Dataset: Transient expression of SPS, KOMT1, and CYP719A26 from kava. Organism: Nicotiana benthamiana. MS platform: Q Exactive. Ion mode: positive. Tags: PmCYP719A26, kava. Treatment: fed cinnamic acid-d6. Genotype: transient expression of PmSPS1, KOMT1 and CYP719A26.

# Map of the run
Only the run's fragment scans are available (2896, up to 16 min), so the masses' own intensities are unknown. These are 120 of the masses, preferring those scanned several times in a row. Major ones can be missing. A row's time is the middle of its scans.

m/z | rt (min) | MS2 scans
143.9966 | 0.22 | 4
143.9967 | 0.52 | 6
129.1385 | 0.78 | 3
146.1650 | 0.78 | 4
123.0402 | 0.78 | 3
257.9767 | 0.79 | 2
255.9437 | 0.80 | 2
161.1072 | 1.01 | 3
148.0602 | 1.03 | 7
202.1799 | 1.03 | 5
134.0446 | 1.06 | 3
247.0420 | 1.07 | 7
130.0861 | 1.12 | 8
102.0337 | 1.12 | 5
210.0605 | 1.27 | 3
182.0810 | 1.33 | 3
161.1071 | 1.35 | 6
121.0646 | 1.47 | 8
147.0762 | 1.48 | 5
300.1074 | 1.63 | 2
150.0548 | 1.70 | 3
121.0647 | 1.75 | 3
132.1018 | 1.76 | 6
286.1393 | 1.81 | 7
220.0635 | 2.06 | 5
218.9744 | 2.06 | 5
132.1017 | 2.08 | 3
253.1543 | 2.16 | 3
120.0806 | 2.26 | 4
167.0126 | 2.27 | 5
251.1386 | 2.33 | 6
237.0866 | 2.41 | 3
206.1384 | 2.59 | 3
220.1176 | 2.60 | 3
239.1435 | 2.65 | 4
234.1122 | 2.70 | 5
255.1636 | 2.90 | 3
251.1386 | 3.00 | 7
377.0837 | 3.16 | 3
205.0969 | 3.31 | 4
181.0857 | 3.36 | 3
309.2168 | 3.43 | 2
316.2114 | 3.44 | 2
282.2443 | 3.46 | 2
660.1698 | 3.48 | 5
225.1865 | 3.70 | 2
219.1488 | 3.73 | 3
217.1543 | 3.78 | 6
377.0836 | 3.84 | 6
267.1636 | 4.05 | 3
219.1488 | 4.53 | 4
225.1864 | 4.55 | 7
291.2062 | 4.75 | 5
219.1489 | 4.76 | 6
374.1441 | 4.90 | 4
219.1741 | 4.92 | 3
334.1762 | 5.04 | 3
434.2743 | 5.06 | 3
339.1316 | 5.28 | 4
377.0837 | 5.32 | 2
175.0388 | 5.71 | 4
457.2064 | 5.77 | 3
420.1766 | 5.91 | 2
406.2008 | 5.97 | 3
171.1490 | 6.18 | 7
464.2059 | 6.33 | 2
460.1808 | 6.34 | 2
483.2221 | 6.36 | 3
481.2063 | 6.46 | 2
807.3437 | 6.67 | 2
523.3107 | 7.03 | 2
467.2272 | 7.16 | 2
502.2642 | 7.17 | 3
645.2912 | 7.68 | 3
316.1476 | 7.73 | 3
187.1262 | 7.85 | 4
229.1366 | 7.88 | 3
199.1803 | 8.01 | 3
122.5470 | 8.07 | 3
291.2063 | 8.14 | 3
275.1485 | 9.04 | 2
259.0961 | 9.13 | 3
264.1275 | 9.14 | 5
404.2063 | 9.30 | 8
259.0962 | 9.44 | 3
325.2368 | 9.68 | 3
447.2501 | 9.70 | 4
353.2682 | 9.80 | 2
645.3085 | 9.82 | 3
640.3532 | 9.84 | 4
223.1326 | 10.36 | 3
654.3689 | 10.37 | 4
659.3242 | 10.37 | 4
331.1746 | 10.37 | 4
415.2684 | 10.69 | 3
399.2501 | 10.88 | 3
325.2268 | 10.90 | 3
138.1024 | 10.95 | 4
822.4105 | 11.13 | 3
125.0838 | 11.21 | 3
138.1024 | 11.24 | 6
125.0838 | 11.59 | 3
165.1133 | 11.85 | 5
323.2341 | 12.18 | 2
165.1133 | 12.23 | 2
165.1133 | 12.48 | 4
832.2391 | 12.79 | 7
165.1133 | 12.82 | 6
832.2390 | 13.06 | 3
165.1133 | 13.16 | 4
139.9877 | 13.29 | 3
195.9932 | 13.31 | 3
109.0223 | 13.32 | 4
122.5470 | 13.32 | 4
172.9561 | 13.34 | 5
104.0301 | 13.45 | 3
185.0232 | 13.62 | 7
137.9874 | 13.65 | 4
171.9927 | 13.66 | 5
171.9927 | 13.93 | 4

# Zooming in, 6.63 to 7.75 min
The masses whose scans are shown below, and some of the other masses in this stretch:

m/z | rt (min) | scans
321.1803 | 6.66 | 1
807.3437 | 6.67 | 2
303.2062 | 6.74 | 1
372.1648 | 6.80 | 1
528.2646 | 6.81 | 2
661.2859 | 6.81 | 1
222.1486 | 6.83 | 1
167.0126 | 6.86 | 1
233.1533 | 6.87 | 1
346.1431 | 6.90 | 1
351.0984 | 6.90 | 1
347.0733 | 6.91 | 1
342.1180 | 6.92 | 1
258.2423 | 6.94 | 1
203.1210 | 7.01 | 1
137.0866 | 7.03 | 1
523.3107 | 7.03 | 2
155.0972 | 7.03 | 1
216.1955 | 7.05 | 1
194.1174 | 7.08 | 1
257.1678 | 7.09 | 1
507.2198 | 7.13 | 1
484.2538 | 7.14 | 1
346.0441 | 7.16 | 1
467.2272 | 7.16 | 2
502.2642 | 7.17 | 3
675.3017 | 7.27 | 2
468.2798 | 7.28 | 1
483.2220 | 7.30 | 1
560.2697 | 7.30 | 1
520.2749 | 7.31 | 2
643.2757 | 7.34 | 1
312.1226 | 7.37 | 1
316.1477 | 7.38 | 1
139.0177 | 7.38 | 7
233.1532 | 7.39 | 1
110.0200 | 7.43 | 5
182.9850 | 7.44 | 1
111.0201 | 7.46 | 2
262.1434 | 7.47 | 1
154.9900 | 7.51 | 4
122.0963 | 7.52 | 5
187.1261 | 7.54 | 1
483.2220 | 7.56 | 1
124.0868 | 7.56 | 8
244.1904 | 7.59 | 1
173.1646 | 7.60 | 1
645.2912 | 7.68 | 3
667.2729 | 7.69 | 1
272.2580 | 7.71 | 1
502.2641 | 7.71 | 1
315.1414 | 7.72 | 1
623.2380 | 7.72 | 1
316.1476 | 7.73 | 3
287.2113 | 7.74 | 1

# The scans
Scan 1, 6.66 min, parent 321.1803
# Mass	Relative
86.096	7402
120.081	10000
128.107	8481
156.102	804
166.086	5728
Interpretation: C17H25N2O4+; most likely C17H24N2O4 as [M+H]+. No structure assigned. Confidence 1.00. Likely class: Carboxylic acids and derivatives.
Peak formulas, by exact mass:
- 166.086 C9H12NO2+ loss of C8H13NO2
- 156.102 C8H14NO2+ loss of C9H11NO2
- 128.107 C7H14NO+ loss of C10H11NO3
- 120.081 C8H10N+
- 86.096 C5H12N+
Possible structures for C17H24N2O4 [M+H]+ (probability):
- 20% CC(=O)NC(CC(C)C)C(=O)NC(Cc1ccccc1)C(=O)O
- 16% CCC(C)C(NC(C)=O)C(=O)NC(Cc1ccccc1)C(=O)O (in silico)
- 64% something else

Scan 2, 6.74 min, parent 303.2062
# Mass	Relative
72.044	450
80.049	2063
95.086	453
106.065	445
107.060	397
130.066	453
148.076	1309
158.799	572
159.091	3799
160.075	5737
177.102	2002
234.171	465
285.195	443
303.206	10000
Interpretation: C18H27N2O2+; most likely C18H26N2O2 as [M+H]+. No structure assigned. Confidence 0.89. Likely class: Pyridines and derivatives.
Peak formulas, by exact mass:
- 303.206 C18H27N2O2+ precursor
- 285.195 C18H25N2O+ loss of H2O
- 177.102 C10H13N2O+ loss of C8H14O
- 160.075 C10H10NO+ loss of C8H17NO
- 159.091 C10H11N2+ loss of C8H16O2
- 148.076 C9H10NO+ loss of C9H17NO
- 130.066 C9H8N+ loss of C9H19NO2
- 107.060 C6H7N2+ loss of C12H20O2
- 106.065 C7H8N+ loss of C11H19NO2
- 95.086 C7H11+
- 80.049 C5H6N+
- 72.044 C3H6NO+
Possible structures for C18H26N2O2 [M+H]+ (probability):
- 14% CCCCCCCC(=O)N1CCC(=O)CC1c1cccnc1 (in silico)
- 3% CCCCCCCC(=O)N1CC2OC2CC1c1cccnc1 (in silico)
- 83% something else

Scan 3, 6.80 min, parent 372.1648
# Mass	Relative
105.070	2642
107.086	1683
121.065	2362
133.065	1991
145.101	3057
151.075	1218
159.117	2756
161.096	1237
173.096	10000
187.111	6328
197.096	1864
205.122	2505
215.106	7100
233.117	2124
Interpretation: C17H26NO8+; most likely C17H22O8 as [M+NH4]+. No structure assigned. Confidence 0.97.
Peak formulas, by exact mass:
- 233.117 C14H17O3+ loss of C3H9NO5
- 215.106 C14H15O2+
- 205.122 C13H17O2+ loss of C4H9NO6
- 197.096 C14H13O+
- 187.111 C13H15O+ loss of C4H11NO7
- 173.096 C12H13O+ loss of C5H13NO7
- 161.096 C11H13O+
- 159.117 C12H15+
- 151.075 C9H11O2+
- 145.101 C11H13+
- 133.065 C9H9O+
- 121.065 C8H9O+
- 107.086 C8H11+
- 105.070 C8H9+

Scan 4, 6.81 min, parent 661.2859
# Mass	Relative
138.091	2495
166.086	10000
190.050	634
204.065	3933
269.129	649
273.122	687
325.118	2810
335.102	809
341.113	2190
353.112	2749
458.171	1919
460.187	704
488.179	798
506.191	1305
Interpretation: C35H41N4O9+; most likely C35H40N4O9 as [M+H]+. No structure assigned. Confidence 0.97. Likely class: Tetrapyrroles and derivatives.
Peak formulas, by exact mass:
- 506.191 C27H28N3O7+ loss of C8H13NO2
- 460.187 C26H26N3O5+
- 458.171 C26H24N3O5+
- 353.112 C19H17N2O5+
- 341.113 C18H17N2O5+
- 335.102 C19H15N2O4+
- 325.118 C18H17N2O4+
- 273.122 C15H17N2O3+
- 269.129 C16H17N2O2+
- 204.065 C11H10NO3+
- 190.050 C10H8NO3+
- 166.086 C9H12NO2+
- 138.091 C8H12NO+

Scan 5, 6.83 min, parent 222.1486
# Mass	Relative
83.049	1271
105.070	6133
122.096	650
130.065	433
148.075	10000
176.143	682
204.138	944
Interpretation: The ion is C13H20NO2+. Confidence 1.00. Likely class: Fatty Acyls.
Peak formulas, by exact mass:
- 204.138 C13H18NO+ loss of H2O
- 176.143 C12H18N+ loss of CH2O2
- 148.075 C9H10NO+ loss of C4H10O
- 122.096 C8H12N+ loss of C5H8O2
- 105.070 C8H9+ loss of C5H11NO2
- 83.049 C5H7O+ loss of C8H13NO

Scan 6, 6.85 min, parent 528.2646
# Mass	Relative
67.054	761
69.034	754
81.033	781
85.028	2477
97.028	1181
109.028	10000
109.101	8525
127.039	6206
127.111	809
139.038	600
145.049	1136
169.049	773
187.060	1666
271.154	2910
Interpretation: C22H42NO13+; most likely C22H38O13 as [M+NH4]+. No structure assigned. Confidence 1.00. Likely class: Saccharolipids.
Peak formulas, by exact mass:
- 271.154 C14H23O5+
- 187.060 C8H11O5+
- 169.049 C8H9O4+
- 145.049 C6H9O4+
- 139.038 C7H7O3+
- 127.111 C8H15O+
- 127.039 C6H7O3+
- 109.101 C8H13+
- 109.028 C6H5O2+
- 97.028 C5H5O2+
- 85.028 C4H5O2+
- 81.033 C5H5O+
- 69.034 C4H5O+
- 67.054 C5H7+

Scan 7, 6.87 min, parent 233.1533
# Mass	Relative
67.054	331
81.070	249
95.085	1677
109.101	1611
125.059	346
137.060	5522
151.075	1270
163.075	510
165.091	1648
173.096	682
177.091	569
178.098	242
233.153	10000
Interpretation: C15H21O2+; most likely C15H20O2 as [M+H]+. No structure assigned. Confidence 0.73.
Peak formulas, by exact mass:
- 233.153 C15H21O2+ precursor
- 177.091 C11H13O2+ loss of C4H8
- 173.096 C12H13O+ loss of C3H8O
- 165.091 C10H13O2+ loss of C5H8
- 163.075 C10H11O2+ loss of C5H10
- 151.075 C9H11O2+ loss of C6H10
- 137.060 C8H9O2+ loss of C7H12
- 125.059 C7H9O2+ loss of C8H12
- 109.101 C8H13+ loss of C7H8O2
- 95.085 C7H11+ loss of C8H10O2
- 81.070 C6H9+ loss of C9H12O2
- 67.054 C5H7+ loss of C10H14O2

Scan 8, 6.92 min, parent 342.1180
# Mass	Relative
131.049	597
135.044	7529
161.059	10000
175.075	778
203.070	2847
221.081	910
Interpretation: The ion is C15H20NO8+. Confidence 0.95.
Peak formulas, by exact mass:
- 221.081 C12H13O4+ loss of C3H7NO4
- 203.070 C12H11O3+ loss of C3H9NO5
- 175.075 C11H11O2+ loss of C4H9NO6
- 161.059 C10H9O2+ loss of C5H11NO6
- 135.044 C8H7O2+
- 131.049 C9H7O+

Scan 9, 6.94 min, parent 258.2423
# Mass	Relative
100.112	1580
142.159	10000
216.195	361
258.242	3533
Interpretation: C15H32NO2+; most likely C15H31NO2 as [M+H]+. No structure assigned. Confidence 0.93.
Peak formulas, by exact mass:
- 258.242 C15H32NO2+ precursor
- 142.159 C9H20N+ loss of C6H12O2
- 100.112 C6H14N+ loss of C9H18O2

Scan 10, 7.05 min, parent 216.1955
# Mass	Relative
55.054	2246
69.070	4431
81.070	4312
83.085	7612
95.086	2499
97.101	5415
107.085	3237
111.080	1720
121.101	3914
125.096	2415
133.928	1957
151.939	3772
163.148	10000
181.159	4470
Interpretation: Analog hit: 12-Hydroxy lauric acid | O=C(O)CCCCCCCCCCCO | [M+H]+ | delta -0.9840 | +HN -O. 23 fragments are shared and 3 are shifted. So [M+H]+ of C12H25NO2. Probably O replaced by NH (such as acid to amide); the site is not known. The formula is firmer than the structure.
Peak formulas, by exact mass:
- 181.159 C12H21O+ loss of H2O + NH3
- 163.148 C12H19+ loss of 2 H2O + NH3
- 121.101 C9H13+
- 111.080 C7H11O+
- 107.085 C8H11+
- 97.101 C7H13+ loss of C5H13NO2
- 95.086 C7H11+
- 83.085 C6H11+ loss of C6H15NO2
- 81.070 C6H9+
- 69.070 C5H9+ loss of C7H17NO2
- 55.054 C4H7+ loss of C8H19NO2

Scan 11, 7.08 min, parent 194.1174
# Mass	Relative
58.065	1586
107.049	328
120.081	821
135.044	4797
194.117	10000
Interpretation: [M]+ of C11H16NO2; a weak lead is (4-carboxyphenyl)methyl-trimethylazanium, C[N+](C)(C)Cc1ccc(C(=O)O)cc1 or something close to it. Confidence 0.52.
Peak formulas, by exact mass:
- 194.117 C11H16NO2+ precursor
- 135.044 C8H7O2+ loss of C3H9N
- 120.081 C8H10N+ loss of C3H6O2
- 107.049 C7H7O+ loss of C4H9NO
- 58.065 C3H8N+ loss of C8H8O2
Possible structures for C11H16NO2 [M]+ (probability):
- 35% (4-carboxyphenyl)methyl-trimethylazanium, C[N+](C)(C)Cc1ccc(C(=O)O)cc1
- 6% (3-carboxyphenyl)methyl-trimethylazanium, C[N+](C)(C)Cc1cccc(C(=O)O)c1
- 59% something else

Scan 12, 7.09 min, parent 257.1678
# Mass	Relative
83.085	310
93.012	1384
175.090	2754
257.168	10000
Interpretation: C13H25N2OS+; most likely C13H24N2OS as [M+H]+. No structure assigned. Confidence 0.98.
Peak formulas, by exact mass:
- 257.168 C13H25N2OS+ precursor
- 175.090 C7H15N2OS+ loss of C6H10
- 83.085 C6H11+ loss of C7H14N2OS

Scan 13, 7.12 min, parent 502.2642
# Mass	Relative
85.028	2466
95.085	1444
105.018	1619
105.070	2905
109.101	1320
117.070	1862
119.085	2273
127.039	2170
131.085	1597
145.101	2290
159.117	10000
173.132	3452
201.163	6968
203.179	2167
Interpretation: C24H40NO10+; most likely C24H36O10 as [M+NH4]+. No structure assigned. Confidence 0.98. Likely class: Prenol lipids.
Peak formulas, by exact mass:
- 203.179 C15H23+
- 201.163 C15H21+
- 173.132 C13H17+
- 159.117 C12H15+
- 145.101 C11H13+
- 131.085 C10H11+
- 127.039 C6H7O3+
- 119.085 C9H11+
- 117.070 C9H9+
- 109.101 C8H13+
- 105.070 C8H9+
- 105.018 C3H5O4+
- 95.085 C7H11+
- 85.028 C4H5O2+

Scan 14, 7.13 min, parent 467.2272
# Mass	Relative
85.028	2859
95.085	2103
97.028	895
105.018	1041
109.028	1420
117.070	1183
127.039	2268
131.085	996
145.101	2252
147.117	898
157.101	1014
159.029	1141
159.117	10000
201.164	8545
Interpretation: Comes out with scan 13, and together they fit one molecule, C24H36O10, as [M+NH4]+ there and [M+H-H2O]+ here. That would make the ion C24H35O9+.
Peak formulas, by exact mass:
- 201.164 C15H21+
- 159.117 C12H15+
- 159.029 C6H7O5+
- 157.101 C12H13+
- 147.117 C11H15+
- 145.101 C11H13+
- 131.085 C10H11+
- 127.039 C6H7O3+
- 117.070 C9H9+
- 109.028 C6H5O2+
- 105.018 C3H5O4+
- 97.028 C5H5O2+
- 95.085 C7H11+
- 85.028 C4H5O2+

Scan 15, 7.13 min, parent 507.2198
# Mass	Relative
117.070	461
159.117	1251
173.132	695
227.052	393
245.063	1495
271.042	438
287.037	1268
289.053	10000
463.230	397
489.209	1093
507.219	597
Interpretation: Comes out with scan 13, and together they fit one molecule, C24H36O10, as [M+NH4]+ there and [M+Na]+ here. So this ion is probably C24H36NaO10+.
Peak formulas, by exact mass:
- 507.219 C24H36NaO10+ precursor
- 489.209 C24H34NaO9+ loss of H2O
- 289.053 C9H14NaO9+
- 287.037 C9H12NaO9+
- 271.042 C9H12NaO8+
- 245.063 C8H14NaO7+
- 173.132 C13H17+
- 159.117 C12H15+
- 117.070 C9H9+

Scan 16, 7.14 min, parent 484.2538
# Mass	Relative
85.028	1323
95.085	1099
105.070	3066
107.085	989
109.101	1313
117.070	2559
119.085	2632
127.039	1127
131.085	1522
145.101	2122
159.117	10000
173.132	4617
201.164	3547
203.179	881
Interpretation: C24H38NO9+; most likely C24H34O9 as [M+NH4]+. No structure assigned. Confidence 0.90.
Peak formulas, by exact mass:
- 203.179 C15H23+
- 201.164 C15H21+
- 173.132 C13H17+
- 159.117 C12H15+
- 145.101 C11H13+
- 131.085 C10H11+
- 127.039 C6H7O3+
- 119.085 C9H11+
- 117.070 C9H9+
- 109.101 C8H13+
- 107.085 C8H11+
- 105.070 C8H9+
- 95.085 C7H11+
- 85.028 C4H5O2+

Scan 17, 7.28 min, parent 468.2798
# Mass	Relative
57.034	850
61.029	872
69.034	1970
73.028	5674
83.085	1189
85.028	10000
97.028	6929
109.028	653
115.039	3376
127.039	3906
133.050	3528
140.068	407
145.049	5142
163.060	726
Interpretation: C21H42NO10+; most likely C21H38O10 as [M+NH4]+. No structure assigned. Confidence 0.99.
Peak formulas, by exact mass:
- 163.060 C6H11O5+
- 145.049 C6H9O4+
- 133.050 C5H9O4+
- 127.039 C6H7O3+
- 115.039 C5H7O3+
- 109.028 C6H5O2+
- 97.028 C5H5O2+
- 85.028 C4H5O2+
- 83.085 C6H11+
- 73.028 C3H5O2+
- 69.034 C4H5O+
- 61.029 C2H5O2+
- 57.034 C3H5O+

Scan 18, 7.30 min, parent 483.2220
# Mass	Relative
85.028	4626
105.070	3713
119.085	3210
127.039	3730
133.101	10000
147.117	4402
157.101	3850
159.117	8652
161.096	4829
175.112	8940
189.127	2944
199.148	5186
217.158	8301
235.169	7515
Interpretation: The ion is C24H35O10+. Confidence 0.99. Likely class: Prenol lipids.
Peak formulas, by exact mass:
- 235.169 C15H23O2+
- 217.158 C15H21O+
- 199.148 C15H19+
- 189.127 C13H17O+
- 175.112 C12H15O+
- 161.096 C11H13O+
- 159.117 C12H15+
- 157.101 C12H13+
- 147.117 C11H15+
- 133.101 C10H13+
- 127.039 C6H7O3+
- 119.085 C9H11+
- 105.070 C8H9+
- 85.028 C4H5O2+

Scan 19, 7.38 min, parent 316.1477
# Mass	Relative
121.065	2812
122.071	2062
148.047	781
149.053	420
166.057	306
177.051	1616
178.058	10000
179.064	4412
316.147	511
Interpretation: Low-mass fragments fit 122.071 C6H8N3+, 121.065 C8H9O+. No formula scored well. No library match.

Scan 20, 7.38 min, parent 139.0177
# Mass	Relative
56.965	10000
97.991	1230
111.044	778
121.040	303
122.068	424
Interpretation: Probably not a sample metabolite as such: calcium adduct ion, CaC4H7N2O+. This scan alone may not settle the call. Confidence 0.90.

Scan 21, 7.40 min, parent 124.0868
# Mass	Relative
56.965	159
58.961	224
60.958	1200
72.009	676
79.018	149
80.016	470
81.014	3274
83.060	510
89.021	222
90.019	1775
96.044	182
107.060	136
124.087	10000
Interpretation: Low-mass fragments fit 83.060 C4H7N2+. No formula scored well. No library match.

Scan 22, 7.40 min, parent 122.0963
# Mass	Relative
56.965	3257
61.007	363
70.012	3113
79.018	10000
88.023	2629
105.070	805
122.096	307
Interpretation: Best ion formula, uncertain: C8H12N+. The call may need more than this one scan. Some main peaks are unassigned, so the spectrum may be mixed.

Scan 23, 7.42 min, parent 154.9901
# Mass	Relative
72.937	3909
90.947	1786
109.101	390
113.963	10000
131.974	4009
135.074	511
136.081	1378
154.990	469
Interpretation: Reads as inorganic or metal-containing ion. Confidence 0.80.

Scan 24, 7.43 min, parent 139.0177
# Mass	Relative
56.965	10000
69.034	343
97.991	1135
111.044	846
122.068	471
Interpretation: Probably not a sample metabolite as such: calcium adduct ion, CaC4H7N2O+. This scan alone may not settle the call. Confidence 0.90.

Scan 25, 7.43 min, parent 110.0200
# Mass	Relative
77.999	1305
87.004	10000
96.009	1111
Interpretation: Reads as inorganic or metal-containing ion. This scan alone may not settle the call. Confidence 0.90.

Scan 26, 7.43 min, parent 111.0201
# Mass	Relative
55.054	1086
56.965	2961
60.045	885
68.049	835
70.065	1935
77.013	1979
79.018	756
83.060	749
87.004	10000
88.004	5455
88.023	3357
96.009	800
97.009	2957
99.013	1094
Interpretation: No formula scored well. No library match.

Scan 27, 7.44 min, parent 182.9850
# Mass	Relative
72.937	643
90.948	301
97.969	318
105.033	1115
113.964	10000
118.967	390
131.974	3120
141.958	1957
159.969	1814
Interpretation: Reads as inorganic or metal-containing ion. Confidence 0.80.

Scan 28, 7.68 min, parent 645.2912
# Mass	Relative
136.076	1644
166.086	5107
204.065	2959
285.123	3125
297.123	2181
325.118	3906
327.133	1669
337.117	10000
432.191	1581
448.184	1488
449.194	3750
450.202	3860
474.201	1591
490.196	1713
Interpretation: C35H41N4O8+; most likely C35H40N4O8 as [M+H]+. No structure assigned. Confidence 0.98. Likely class: Tetrapyrroles and derivatives.
Peak formulas, by exact mass:
- 490.196 C27H28N3O6+ loss of C8H13NO2
- 474.201 C27H28N3O5+ loss of C8H13NO3
- 450.202 C25H28N3O5+ loss of C10H13NO3
- 449.194 C25H27N3O5+•
- 448.184 C22H28N2O8+•
- 432.191 C25H26N3O4+
- 337.117 C19H17N2O4+
- 327.133 C18H19N2O4+
- 325.118 C18H17N2O4+
- 297.123 C17H17N2O3+
- 285.123 C16H17N2O3+
- 204.065 C11H10NO3+
- 166.086 C9H12NO2+
- 136.076 C8H10NO+
Possible structures for C35H40N4O8 [M+H]+ (probability):
- 48% C=CC1=C(C)C(Cc2[nH]c(C3c4[nH]c(Cc5[nH]c(C=O)c(C)c5CCO)c(C)c4C(=O)C3C(=O)OC)c(CCC(=O)O)c2C)NC1=O
- 52% something else

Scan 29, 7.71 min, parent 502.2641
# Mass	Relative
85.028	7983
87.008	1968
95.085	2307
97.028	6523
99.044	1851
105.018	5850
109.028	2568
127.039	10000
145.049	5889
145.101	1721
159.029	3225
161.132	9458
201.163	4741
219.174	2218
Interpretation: C24H40NO10+; most likely C24H36O10 as [M+NH4]+. No structure assigned. Confidence 0.96. Likely class: Prenol lipids.
Peak formulas, by exact mass:
- 219.174 C15H23O+
- 201.163 C15H21+
- 161.132 C12H17+
- 159.029 C6H7O5+
- 145.101 C11H13+
- 145.049 C6H9O4+
- 127.039 C6H7O3+
- 109.028 C6H5O2+
- 105.018 C3H5O4+
- 99.044 C5H7O2+
- 97.028 C5H5O2+
- 95.085 C7H11+
- 87.008 C3H3O3+
- 85.028 C4H5O2+

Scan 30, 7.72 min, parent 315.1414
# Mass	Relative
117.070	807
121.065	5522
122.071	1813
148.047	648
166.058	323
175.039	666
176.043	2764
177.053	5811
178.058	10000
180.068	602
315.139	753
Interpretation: Low-mass fragments fit 121.065 C8H9O+, 117.070 C9H9+. No formula scored well. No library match.

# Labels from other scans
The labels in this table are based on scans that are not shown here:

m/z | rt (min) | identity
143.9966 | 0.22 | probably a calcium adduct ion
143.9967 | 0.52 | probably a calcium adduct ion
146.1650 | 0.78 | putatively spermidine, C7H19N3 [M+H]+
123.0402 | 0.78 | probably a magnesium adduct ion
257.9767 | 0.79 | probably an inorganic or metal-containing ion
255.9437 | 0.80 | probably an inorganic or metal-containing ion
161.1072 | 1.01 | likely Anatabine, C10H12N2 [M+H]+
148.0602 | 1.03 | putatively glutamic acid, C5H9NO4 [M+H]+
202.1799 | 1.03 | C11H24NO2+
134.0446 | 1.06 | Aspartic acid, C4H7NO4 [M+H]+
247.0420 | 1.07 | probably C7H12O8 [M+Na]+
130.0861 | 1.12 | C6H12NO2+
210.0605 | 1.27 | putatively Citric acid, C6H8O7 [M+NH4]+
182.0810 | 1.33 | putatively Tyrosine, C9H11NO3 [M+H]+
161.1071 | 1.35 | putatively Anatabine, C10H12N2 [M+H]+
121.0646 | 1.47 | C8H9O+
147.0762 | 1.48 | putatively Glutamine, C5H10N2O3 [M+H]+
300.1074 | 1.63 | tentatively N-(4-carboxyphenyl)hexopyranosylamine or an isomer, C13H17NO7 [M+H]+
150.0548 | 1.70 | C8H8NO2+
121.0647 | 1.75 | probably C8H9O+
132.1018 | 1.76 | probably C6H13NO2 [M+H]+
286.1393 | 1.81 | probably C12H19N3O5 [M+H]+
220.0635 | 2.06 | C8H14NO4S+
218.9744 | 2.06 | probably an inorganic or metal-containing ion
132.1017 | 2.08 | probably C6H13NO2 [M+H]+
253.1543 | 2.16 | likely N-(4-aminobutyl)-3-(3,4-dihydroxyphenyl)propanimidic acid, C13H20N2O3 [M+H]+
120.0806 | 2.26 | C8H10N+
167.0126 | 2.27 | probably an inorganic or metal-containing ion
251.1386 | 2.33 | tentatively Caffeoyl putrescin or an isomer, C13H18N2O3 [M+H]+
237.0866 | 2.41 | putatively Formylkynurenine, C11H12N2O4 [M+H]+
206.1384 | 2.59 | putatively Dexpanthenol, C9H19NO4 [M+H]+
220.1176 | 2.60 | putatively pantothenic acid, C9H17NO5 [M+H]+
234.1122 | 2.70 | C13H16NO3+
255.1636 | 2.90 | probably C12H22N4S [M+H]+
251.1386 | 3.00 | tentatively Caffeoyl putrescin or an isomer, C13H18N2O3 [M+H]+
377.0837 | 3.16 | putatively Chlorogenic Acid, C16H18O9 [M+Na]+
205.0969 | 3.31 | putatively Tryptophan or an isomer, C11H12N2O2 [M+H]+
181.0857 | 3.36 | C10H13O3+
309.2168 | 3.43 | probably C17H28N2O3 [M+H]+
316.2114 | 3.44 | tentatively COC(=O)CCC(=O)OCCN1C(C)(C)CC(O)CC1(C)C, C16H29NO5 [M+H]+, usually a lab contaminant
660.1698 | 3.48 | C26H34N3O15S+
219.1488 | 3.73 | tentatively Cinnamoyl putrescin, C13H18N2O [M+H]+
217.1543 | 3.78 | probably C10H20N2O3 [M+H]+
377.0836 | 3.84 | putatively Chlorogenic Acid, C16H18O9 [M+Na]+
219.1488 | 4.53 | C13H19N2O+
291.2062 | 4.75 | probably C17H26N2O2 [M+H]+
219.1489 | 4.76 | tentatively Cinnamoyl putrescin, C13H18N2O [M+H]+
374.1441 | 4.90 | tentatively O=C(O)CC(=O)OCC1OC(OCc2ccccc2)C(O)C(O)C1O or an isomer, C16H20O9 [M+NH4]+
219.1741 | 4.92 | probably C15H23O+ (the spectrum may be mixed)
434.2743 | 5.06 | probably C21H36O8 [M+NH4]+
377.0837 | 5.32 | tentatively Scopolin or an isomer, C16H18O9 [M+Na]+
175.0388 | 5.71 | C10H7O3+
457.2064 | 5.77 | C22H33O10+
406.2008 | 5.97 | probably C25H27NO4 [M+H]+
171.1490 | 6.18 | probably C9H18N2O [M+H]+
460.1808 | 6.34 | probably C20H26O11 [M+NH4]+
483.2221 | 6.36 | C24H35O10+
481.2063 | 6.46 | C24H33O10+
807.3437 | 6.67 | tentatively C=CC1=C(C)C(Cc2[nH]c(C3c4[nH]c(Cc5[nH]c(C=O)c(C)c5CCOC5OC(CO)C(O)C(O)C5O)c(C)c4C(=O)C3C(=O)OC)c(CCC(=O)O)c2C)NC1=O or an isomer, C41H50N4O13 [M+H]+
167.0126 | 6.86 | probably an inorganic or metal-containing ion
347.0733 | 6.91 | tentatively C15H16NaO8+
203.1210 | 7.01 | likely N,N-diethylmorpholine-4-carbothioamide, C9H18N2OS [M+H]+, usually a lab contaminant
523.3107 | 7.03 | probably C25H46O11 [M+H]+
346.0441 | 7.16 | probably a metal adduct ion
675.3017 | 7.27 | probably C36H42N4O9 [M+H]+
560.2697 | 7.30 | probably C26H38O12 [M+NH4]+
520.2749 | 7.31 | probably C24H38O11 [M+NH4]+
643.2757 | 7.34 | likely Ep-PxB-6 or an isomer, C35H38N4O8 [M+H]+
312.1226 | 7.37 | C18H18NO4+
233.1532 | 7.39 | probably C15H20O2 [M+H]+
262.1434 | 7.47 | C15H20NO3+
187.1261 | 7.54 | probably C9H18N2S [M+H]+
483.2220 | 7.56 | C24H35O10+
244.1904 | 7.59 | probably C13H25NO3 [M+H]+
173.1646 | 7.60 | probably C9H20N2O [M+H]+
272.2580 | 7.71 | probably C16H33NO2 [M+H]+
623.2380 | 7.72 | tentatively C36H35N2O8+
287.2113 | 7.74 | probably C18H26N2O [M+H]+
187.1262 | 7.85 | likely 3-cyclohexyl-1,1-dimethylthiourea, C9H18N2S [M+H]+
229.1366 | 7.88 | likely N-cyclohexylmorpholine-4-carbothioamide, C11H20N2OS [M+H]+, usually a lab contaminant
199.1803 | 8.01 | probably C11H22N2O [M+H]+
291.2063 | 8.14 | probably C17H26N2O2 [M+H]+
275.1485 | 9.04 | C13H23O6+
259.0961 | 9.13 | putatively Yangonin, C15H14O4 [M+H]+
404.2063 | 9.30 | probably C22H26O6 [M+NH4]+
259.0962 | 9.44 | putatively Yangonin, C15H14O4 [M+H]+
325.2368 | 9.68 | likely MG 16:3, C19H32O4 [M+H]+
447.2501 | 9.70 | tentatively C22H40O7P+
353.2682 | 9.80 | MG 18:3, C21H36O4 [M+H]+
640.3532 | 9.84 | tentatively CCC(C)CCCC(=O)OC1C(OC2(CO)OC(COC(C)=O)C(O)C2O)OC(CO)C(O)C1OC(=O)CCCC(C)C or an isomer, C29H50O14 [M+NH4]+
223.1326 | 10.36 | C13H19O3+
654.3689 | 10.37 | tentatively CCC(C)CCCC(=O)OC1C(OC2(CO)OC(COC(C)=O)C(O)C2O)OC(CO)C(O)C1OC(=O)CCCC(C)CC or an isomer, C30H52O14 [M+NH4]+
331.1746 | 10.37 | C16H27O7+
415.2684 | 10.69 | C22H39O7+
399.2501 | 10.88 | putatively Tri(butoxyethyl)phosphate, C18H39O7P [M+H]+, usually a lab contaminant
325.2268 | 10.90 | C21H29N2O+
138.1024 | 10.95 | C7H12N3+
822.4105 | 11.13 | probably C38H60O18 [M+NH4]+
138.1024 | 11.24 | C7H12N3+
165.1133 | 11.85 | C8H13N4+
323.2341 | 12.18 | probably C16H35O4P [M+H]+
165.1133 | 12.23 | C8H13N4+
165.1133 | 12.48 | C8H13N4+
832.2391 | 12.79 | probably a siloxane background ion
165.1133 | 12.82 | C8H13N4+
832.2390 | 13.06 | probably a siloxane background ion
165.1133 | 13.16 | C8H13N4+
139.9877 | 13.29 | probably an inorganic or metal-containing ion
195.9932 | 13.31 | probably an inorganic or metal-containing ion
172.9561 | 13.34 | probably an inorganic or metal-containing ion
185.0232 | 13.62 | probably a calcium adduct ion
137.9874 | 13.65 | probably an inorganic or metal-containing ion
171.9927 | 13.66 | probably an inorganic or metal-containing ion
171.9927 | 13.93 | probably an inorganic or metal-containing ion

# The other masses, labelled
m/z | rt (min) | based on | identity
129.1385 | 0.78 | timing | probably [M+H-NH3]+ of the molecule that gives 146.1650 (putatively spermidine)
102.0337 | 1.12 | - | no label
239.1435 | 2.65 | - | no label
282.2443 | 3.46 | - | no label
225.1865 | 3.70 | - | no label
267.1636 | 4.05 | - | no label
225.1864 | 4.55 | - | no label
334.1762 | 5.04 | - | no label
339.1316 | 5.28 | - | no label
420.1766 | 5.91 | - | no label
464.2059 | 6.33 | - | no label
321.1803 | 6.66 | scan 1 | probably C17H24N2O4 [M+H]+
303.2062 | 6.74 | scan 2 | probably C18H26N2O2 [M+H]+
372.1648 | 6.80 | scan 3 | probably C17H22O8 [M+NH4]+
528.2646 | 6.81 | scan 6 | probably C22H38O13 [M+NH4]+
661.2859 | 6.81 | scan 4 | probably C35H40N4O9 [M+H]+
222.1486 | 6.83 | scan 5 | C13H20NO2+
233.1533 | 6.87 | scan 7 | probably C15H20O2 [M+H]+
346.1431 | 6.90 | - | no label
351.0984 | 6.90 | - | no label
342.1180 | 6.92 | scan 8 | C15H20NO8+
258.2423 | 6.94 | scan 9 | probably C15H31NO2 [M+H]+
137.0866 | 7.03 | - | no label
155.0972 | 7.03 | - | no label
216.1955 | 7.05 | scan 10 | probably C12H25NO2 [M+H]+
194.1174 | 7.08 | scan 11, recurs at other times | tentatively (4-carboxyphenyl)methyl-trimethylazanium or an isomer, C11H16NO2 [M]+, usually a lab contaminant (perhaps background, or a peak's tail)
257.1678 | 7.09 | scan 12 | probably C13H24N2OS [M+H]+
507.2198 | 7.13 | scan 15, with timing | probably [M+Na]+ of the molecule that gives 502.2642 (C24H36O10)
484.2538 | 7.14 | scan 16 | probably C24H34O9 [M+NH4]+
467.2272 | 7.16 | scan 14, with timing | probably [M+H-H2O]+ of the molecule that gives 502.2642 (C24H36O10)
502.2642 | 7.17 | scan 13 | probably C24H36O10 [M+NH4]+
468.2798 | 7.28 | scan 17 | probably C21H38O10 [M+NH4]+
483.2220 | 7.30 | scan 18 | C24H35O10+
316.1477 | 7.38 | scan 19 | no label
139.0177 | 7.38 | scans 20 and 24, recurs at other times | probably a calcium adduct ion (perhaps background, or a peak's tail)
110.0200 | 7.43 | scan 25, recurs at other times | probably an inorganic or metal-containing ion (perhaps background, or a peak's tail)
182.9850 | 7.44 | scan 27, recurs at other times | probably an inorganic or metal-containing ion (perhaps background, or a peak's tail)
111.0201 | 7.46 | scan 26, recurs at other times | no label (perhaps background, or a peak's tail)
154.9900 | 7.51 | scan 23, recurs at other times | probably an inorganic or metal-containing ion (perhaps background, or a peak's tail)
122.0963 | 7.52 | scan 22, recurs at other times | tentatively C8H12N+ (the spectrum may be mixed) (perhaps background, or a peak's tail)
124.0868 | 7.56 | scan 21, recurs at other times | no label (perhaps background, or a peak's tail)
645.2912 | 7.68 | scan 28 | probably C35H40N4O8 [M+H]+
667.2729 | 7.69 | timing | probably [M+Na]+ of the molecule that gives 645.2912 (C35H40N4O8)
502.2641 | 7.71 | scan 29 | probably C24H36O10 [M+NH4]+
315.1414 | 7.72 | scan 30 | no label
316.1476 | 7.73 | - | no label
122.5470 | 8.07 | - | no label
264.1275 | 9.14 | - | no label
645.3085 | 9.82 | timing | probably [M+Na]+ of the molecule that gives 640.3532 (C29H50O14)
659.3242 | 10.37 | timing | probably [M+Na]+ of the molecule that gives 654.3689 (C30H52O14)
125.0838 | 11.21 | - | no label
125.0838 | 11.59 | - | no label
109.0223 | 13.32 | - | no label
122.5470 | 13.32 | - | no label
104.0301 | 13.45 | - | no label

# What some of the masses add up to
- At 0.78 min, 2 masses probably come from one molecule, putatively spermidine (C7H19N3): 146.1650 [M+H]+ and 129.1385 [M+H-NH3]+.
- At 7.17 min, 3 masses probably come from one molecule, C24H36O10: 502.2642 [M+NH4]+, 507.2198 [M+Na]+ and 467.2272 [M+H-H2O]+.
- At 7.68 min, 2 masses probably come from one molecule, C35H40N4O8: 645.2912 [M+H]+ and 667.2729 [M+Na]+.
- At 9.84 min, 2 masses probably come from one molecule, tentatively CCC(C)CCCC(=O)OC1C(OC2(CO)OC(COC(C)=O)C(O)C2O)OC(CO)C(O)C1OC(=O)CCCC(C)C or an isomer (C29H50O14): 640.3532 [M+NH4]+ and 645.3085 [M+Na]+.
- At 10.37 min, 2 masses probably come from one molecule, tentatively CCC(C)CCCC(=O)OC1C(OC2(CO)OC(COC(C)=O)C(O)C2O)OC(CO)C(O)C1OC(=O)CCCC(C)CC or an isomer (C30H52O14): 654.3689 [M+NH4]+ and 659.3242 [M+Na]+.